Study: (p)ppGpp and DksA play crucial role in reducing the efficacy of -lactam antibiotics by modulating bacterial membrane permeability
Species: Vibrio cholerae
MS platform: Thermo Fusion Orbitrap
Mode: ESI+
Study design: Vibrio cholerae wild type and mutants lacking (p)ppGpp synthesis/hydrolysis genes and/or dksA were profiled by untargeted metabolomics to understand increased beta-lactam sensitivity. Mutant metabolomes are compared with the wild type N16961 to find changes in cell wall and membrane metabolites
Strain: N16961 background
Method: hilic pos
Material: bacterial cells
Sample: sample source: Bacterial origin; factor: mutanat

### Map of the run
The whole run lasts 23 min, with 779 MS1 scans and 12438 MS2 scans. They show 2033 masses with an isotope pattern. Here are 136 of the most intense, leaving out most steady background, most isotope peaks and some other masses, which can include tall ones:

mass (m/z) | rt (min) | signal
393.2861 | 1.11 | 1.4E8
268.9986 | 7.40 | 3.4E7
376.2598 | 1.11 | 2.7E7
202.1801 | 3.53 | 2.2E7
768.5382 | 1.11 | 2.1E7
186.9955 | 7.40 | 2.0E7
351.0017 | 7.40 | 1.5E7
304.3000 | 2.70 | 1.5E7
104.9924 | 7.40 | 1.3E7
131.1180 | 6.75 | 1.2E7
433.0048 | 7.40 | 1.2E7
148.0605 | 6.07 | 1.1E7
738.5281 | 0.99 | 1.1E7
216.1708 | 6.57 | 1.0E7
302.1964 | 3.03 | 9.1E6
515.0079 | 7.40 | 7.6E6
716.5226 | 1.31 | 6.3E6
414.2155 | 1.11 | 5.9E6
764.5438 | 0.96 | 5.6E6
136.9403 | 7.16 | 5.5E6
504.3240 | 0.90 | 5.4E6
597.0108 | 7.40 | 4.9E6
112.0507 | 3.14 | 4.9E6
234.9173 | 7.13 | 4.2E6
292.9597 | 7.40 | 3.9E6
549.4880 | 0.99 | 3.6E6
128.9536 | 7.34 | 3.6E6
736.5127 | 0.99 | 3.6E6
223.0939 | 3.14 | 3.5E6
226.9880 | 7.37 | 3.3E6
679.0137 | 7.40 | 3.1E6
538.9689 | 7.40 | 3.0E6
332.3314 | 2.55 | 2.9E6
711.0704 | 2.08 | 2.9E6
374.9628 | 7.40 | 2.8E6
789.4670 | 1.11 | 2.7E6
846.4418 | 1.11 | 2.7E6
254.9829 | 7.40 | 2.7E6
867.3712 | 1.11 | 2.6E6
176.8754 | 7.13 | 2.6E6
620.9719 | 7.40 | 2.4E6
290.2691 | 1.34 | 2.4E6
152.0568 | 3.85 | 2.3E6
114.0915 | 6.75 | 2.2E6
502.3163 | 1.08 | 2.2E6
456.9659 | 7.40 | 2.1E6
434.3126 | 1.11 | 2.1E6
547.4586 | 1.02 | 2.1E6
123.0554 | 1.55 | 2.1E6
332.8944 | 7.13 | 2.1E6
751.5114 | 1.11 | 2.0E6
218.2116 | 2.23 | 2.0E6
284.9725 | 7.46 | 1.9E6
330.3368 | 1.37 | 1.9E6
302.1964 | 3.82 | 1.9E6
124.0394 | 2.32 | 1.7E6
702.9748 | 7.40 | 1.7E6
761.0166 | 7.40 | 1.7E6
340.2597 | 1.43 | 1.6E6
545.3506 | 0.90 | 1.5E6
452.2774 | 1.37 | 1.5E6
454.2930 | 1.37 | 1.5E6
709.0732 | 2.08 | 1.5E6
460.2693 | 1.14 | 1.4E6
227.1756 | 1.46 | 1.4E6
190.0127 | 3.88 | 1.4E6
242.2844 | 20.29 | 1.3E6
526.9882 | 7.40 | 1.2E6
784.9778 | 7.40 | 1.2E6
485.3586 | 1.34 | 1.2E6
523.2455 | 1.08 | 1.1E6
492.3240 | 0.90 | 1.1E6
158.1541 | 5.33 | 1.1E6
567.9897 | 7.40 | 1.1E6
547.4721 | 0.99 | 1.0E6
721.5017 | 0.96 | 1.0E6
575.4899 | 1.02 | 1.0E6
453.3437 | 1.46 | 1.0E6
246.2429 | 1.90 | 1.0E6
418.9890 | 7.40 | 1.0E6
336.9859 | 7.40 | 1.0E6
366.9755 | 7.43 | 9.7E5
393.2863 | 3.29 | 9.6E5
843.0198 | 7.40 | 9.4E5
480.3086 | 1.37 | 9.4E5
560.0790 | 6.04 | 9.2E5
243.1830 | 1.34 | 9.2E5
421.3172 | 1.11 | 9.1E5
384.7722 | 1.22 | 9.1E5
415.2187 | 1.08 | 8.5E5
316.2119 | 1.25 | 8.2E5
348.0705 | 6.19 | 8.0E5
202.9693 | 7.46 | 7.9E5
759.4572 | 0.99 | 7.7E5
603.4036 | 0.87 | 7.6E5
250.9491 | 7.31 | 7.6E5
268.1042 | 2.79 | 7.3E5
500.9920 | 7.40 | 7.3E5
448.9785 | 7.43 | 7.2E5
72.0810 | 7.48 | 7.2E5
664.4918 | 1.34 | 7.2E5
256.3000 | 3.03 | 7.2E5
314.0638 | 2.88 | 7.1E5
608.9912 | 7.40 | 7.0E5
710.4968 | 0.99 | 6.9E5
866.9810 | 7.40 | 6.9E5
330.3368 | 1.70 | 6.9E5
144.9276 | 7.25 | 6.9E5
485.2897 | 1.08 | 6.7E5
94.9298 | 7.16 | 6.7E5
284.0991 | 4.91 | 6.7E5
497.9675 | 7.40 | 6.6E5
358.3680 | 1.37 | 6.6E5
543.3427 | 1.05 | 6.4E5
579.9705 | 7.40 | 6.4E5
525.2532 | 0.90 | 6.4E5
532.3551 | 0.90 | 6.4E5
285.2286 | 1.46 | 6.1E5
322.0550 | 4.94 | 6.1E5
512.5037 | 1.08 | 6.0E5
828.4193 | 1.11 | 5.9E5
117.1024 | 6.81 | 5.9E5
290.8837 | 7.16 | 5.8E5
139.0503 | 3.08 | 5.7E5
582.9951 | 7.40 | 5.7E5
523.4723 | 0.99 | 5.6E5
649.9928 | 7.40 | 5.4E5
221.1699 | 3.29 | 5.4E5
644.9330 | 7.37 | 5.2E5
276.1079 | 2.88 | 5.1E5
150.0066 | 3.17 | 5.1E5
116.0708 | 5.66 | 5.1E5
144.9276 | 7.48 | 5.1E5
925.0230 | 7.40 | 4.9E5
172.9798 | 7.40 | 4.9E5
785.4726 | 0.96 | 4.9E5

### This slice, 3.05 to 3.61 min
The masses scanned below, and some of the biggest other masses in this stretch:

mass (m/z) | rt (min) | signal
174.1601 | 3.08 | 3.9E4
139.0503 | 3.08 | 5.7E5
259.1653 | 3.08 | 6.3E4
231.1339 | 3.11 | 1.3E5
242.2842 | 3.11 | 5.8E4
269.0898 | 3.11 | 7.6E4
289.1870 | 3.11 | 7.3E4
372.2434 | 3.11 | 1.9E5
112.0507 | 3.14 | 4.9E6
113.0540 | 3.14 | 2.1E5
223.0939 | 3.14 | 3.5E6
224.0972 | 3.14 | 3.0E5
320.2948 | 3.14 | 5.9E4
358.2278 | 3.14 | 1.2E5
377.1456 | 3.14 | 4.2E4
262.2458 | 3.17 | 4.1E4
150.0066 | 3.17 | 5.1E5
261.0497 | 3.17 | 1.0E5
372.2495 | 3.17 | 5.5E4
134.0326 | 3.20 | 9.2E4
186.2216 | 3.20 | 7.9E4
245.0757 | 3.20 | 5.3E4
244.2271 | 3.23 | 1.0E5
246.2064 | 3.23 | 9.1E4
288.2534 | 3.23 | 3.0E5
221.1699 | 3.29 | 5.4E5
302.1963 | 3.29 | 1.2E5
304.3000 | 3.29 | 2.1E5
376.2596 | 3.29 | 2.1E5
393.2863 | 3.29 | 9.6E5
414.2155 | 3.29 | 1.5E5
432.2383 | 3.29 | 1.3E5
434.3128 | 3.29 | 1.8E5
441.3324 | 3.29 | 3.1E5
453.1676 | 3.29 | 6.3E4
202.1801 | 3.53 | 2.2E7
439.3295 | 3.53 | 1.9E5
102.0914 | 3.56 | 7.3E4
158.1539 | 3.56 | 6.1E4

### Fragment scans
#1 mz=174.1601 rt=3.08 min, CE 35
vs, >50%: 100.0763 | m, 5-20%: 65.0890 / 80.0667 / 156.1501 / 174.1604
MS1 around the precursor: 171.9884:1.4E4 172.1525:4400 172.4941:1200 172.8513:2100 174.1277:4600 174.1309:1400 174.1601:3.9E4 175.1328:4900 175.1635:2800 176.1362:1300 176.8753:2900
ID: Likely formula C8H19N3O ([M+H]+, ion C8H20N3O+). Class: Carboxylic acids and derivatives.

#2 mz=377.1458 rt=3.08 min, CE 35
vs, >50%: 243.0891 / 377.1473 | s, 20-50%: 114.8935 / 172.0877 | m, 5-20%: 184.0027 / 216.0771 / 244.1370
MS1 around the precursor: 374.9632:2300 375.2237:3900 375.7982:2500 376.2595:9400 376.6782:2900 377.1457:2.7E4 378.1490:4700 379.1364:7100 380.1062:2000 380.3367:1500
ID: [M+H]+ of C17H20N4O6, probably Riboflavin, Cc1cc2nc3c(=O)[nH]c(=O)nc-3n(CC(O)C(O)C(O)CO)c2cc1C. Class: Pteridines and derivatives.
Ranked candidates for C17H20N4O6 [M+H]+:
Riboflavin, Cc1cc2nc3c(=O)[nH]c(=O)nc-3n(CC(O)C(O)C(O)CO)c2cc1C, p=0.75
Cc1cc2nc3[nH]c(=O)n(CC(O)C(O)C(O)CO)c(=O)c3nc2cc1C, p=0.06
Cc1cc2nc(-c3nnco3)c(=O)n(CC(O)C(O)C(O)CO)c2cc1C, p=0.04
Cc1cccc2c1nc1c(=O)n(C)c(=O)nc-1n2CC(O)C(O)C(O)CO, p=0.04
something else, p=0.11

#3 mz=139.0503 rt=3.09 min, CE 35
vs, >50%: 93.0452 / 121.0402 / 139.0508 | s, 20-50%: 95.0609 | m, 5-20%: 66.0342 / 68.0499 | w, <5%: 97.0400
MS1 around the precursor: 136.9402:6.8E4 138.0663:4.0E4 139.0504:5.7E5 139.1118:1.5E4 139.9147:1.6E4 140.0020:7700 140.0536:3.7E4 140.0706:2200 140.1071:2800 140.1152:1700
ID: Assigned product ions: 121.0402 C6H5N2O+, 97.0400 C4H5N2O+, 95.0609 C5H7N2+, 93.0452 C5H5N2+, 68.0499 C4H6N+, 66.0342 C4H4N+. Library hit: Urocanic acid; C6H6N2O2; [M+H]+; O=C(O)C=Cc1c[nH]cn1. Belongs to Organoheterocyclic compounds / Azoles.

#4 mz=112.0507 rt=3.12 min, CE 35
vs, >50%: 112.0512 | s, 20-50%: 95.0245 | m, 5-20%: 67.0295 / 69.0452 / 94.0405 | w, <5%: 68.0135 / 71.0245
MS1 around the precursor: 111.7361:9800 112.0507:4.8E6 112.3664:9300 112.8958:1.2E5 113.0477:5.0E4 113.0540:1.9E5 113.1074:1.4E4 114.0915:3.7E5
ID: Peaks explained: 95.0245 C4H3N2O+, 94.0405 C4H4N3+, 69.0452 C3H5N2+. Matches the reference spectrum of Cytosine. Formula C4H5N3O, ion [M+H]+, structure N=c1ccnc(O)[nH]1. Class: Organoheterocyclic compounds > Diazines.

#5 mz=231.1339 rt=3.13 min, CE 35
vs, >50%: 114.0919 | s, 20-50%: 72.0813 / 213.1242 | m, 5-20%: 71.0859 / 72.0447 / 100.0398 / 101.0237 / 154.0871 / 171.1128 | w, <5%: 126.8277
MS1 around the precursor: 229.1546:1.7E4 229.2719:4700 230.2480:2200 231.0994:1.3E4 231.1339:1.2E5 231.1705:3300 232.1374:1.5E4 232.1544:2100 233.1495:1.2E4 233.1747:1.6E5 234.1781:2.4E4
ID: Likely formula C10H18N2O4 ([M+H]+, ion C10H19N2O4+).
Ranked candidates for C10H18N2O4 [M+H]+:
CC(=O)NCCCCNC(=O)CCC(=O)O (in silico), p=0.20
something else, p=0.80

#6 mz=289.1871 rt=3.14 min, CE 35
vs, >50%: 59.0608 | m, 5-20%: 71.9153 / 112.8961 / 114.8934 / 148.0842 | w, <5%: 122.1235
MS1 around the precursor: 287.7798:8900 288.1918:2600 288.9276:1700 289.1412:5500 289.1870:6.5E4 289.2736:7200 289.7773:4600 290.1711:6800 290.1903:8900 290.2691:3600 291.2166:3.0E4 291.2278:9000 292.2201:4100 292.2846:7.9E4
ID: Formula candidates: C12H25N4O4+ 0.11.

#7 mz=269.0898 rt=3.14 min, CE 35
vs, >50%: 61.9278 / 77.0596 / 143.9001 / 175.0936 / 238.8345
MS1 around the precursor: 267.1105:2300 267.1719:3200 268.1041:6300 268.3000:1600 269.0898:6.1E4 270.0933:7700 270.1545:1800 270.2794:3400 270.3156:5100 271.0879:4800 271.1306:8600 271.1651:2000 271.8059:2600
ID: Elutes with scan 5, and the two masses fit one molecule, C10H18N2O4, as [M+H]+ there and [M+K]+ here. So this ion is probably C10H18KN2O4+.

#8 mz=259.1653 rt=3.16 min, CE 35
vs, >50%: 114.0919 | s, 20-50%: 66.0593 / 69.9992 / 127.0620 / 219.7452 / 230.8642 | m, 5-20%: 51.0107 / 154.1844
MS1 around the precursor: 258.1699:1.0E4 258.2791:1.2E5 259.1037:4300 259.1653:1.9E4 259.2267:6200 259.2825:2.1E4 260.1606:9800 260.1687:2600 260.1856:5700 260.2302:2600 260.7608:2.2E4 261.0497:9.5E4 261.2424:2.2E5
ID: Tentative composition C12H23N2O4+. The spectrum may be mixed.

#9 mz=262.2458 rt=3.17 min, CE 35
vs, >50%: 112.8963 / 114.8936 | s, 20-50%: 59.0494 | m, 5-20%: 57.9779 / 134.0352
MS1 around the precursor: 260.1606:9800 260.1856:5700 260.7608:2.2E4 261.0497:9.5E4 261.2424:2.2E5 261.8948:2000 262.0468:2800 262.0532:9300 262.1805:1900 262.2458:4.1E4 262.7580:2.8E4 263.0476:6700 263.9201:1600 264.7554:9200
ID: Composition C15H33O3+; not identified further. What was isolated is the M+1 isotope of that ion. The spectrum may be mixed.

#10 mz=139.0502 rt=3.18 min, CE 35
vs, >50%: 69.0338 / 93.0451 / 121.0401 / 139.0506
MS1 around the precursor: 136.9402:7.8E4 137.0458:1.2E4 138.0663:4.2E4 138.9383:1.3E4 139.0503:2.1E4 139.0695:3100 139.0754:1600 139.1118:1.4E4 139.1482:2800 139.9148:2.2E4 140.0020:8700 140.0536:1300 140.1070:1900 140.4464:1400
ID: Neutral losses: H2O to 121.0401, CH2O2 to 93.0451. Likely formula C6H6N2O2 ([M+H]+, ion C6H7N2O2+). The spectrum may be mixed.
Ranked candidates for C6H6N2O2 [M+H]+:
Urocanic acid, O=C(O)C=Cc1cnc[nH]1, p=0.43
2-aminonicotinic acid, Nc1ncccc1C(=O)O, p=0.11
Nicoxamat, O=C(NO)c1cccnc1, p=0.10
something else, p=0.36

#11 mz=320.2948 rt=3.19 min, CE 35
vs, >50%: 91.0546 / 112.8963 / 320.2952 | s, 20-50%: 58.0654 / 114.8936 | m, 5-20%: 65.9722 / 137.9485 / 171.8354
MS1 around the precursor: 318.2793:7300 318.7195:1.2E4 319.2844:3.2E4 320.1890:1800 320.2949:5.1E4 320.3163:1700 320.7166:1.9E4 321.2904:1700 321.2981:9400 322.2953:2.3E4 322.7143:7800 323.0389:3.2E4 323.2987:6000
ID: Tentative composition C21H38NO+. Much of the strong signal is not assigned to this ion.

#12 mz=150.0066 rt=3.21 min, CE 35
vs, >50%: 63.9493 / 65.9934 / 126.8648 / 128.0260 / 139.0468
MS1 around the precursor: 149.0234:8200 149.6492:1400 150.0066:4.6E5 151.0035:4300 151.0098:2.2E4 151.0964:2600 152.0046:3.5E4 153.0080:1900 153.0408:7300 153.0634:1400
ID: Elutes with scan 4, and together they fit one molecule, C4H5N3O, as [M+H]+ there and [M+K]+ here. That would make the ion C4H5KN3O+.

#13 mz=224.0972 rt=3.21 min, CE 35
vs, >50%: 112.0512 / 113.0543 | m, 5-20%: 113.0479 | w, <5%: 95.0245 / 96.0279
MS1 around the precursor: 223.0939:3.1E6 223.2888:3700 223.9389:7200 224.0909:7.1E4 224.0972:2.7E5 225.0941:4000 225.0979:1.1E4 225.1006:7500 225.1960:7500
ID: Composition C8H11N6O2+; not identified further. What was isolated is the M+1 isotope of that ion.

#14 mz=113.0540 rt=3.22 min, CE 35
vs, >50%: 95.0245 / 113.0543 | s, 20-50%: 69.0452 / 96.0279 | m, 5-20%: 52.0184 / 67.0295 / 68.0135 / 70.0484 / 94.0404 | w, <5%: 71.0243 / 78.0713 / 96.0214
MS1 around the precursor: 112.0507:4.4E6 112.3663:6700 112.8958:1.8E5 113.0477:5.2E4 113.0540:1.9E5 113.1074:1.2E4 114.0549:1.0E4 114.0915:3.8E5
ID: [M+H]+ of C4H5N3O, probably Cytosine, N=c1ccnc(O)[nH]1. Class: Diazines. What was isolated is the M+1 isotope of that ion. The spectrum may be mixed.

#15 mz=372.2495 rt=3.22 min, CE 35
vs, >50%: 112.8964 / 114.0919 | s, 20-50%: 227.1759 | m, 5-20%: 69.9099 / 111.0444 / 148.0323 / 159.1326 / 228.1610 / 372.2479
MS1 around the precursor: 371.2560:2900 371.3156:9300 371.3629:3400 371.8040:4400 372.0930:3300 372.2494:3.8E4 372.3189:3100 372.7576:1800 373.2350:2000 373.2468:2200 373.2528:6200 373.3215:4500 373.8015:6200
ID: Assigned product ions: 227.1759 C12H23N2O2+, 114.0919 C6H12NO+. Tentative composition C18H34N3O5+.

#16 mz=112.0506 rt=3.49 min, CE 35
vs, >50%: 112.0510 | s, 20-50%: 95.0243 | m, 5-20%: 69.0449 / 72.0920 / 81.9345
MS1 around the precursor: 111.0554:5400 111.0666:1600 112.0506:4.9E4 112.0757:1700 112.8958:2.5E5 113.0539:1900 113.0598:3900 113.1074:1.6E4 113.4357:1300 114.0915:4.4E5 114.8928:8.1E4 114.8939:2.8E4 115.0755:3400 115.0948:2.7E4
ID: Neutral losses: NH3 to 95.0243, HNCO to 69.0449. Assigned ions: 95.0243 C4H3N2O+, 69.0449 C3H5N2+. [M+H]+ of C4H5N3O; a weak lead is Cytosine, N=c1ccnc(O)[nH]1 or something close to it.
Ranked candidates for C4H5N3O [M+H]+:
Cytosine, N=c1ccnc(O)[nH]1, p=0.48
something else, p=0.52

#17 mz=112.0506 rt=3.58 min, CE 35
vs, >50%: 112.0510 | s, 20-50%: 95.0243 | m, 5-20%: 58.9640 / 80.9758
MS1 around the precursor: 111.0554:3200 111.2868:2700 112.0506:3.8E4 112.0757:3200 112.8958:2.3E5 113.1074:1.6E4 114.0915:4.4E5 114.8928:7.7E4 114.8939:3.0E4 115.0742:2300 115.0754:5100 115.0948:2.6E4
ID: Neutral losses: NH3 to 95.0243. Likely formula C4H5N3O ([M+H]+, ion C4H6N3O+).
Ranked candidates for C4H5N3O [M+H]+:
Cytosine, N=c1ccnc(O)[nH]1, p=0.34
something else, p=0.66

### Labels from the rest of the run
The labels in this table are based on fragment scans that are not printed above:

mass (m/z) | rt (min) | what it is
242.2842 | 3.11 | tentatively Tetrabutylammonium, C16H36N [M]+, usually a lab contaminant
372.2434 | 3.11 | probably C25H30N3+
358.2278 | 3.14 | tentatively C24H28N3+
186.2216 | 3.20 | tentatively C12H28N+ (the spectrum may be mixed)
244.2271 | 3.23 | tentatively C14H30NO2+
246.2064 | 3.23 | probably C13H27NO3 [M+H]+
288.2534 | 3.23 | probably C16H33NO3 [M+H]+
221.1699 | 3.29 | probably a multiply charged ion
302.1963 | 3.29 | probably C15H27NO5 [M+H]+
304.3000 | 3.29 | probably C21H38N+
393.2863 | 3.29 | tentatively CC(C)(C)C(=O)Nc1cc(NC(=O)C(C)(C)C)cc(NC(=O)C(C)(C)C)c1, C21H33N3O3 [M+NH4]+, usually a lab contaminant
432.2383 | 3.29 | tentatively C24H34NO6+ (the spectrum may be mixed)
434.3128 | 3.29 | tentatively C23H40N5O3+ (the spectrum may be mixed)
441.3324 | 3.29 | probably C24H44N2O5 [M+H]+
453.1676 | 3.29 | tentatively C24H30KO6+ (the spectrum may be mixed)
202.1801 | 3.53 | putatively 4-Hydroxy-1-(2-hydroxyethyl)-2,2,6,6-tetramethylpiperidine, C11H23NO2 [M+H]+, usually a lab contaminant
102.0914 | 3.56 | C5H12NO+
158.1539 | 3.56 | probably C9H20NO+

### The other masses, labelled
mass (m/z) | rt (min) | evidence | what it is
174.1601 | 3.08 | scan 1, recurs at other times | probably C8H19N3O [M+H]+ (perhaps background, or a peak's tail)
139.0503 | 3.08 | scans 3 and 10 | putatively Urocanic acid, C6H6N2O2 [M+H]+
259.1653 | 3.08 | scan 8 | tentatively C12H23N2O4+ (the spectrum may be mixed)
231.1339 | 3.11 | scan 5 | probably C10H18N2O4 [M+H]+
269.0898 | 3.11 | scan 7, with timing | probably [M+K]+ of the molecule that gives 231.1339 (C10H18N2O4)
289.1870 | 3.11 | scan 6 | unassigned
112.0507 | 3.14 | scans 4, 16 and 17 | putatively Cytosine, C4H5N3O [M+H]+
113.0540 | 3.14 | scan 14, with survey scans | probably an isotope peak of 112.0507
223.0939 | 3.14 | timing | probably [2M+H]+ of the molecule that gives 112.0507 (putatively Cytosine)
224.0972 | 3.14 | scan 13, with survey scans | probably an isotope peak of 223.0939
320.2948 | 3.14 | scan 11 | tentatively C21H38NO+ (the spectrum may be mixed)
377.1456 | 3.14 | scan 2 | likely Riboflavin, C17H20N4O6 [M+H]+
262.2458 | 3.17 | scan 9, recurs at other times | perhaps an isotope peak of C15H33O3+ (perhaps background, or a peak's tail)
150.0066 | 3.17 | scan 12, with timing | probably [M+K]+ of the molecule that gives 112.0507 (putatively Cytosine)
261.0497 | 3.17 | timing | probably [2M+K]+ of the molecule that gives 112.0507 (putatively Cytosine)
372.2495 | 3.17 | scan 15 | tentatively C18H34N3O5+
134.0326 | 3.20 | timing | probably [M+Na]+ of the molecule that gives 112.0507 (putatively Cytosine)
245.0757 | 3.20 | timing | probably [2M+Na]+ of the molecule that gives 112.0507 (putatively Cytosine)
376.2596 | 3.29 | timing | probably [M+H]+ of the molecule that gives 393.2863 (C21H33N3O3), usually a lab contaminant
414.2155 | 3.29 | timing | probably [M+K]+ of the molecule that gives 393.2863 (C21H33N3O3), usually a lab contaminant
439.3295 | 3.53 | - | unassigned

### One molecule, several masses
- At 3.11 min, 2 masses probably come from one molecule, C10H18N2O4: 231.1339 [M+H]+ and 269.0898 [M+K]+.
- At 3.14 min, 6 masses probably come from one molecule, putatively Cytosine (C4H5N3O): 112.0507 [M+H]+, 134.0326 [M+Na]+, 150.0066 [M+K]+, 223.0939 [2M+H]+, 245.0757 [2M+Na]+ and 261.0497 [2M+K]+.
- At 3.29 min, 3 masses probably come from one molecule, tentatively CC(C)(C)C(=O)Nc1cc(NC(=O)C(C)(C)C)cc(NC(=O)C(C)(C)C)c1 (C21H33N3O3), usually a lab contaminant: 393.2863 [M+NH4]+, 376.2596 [M+H]+ and 414.2155 [M+K]+.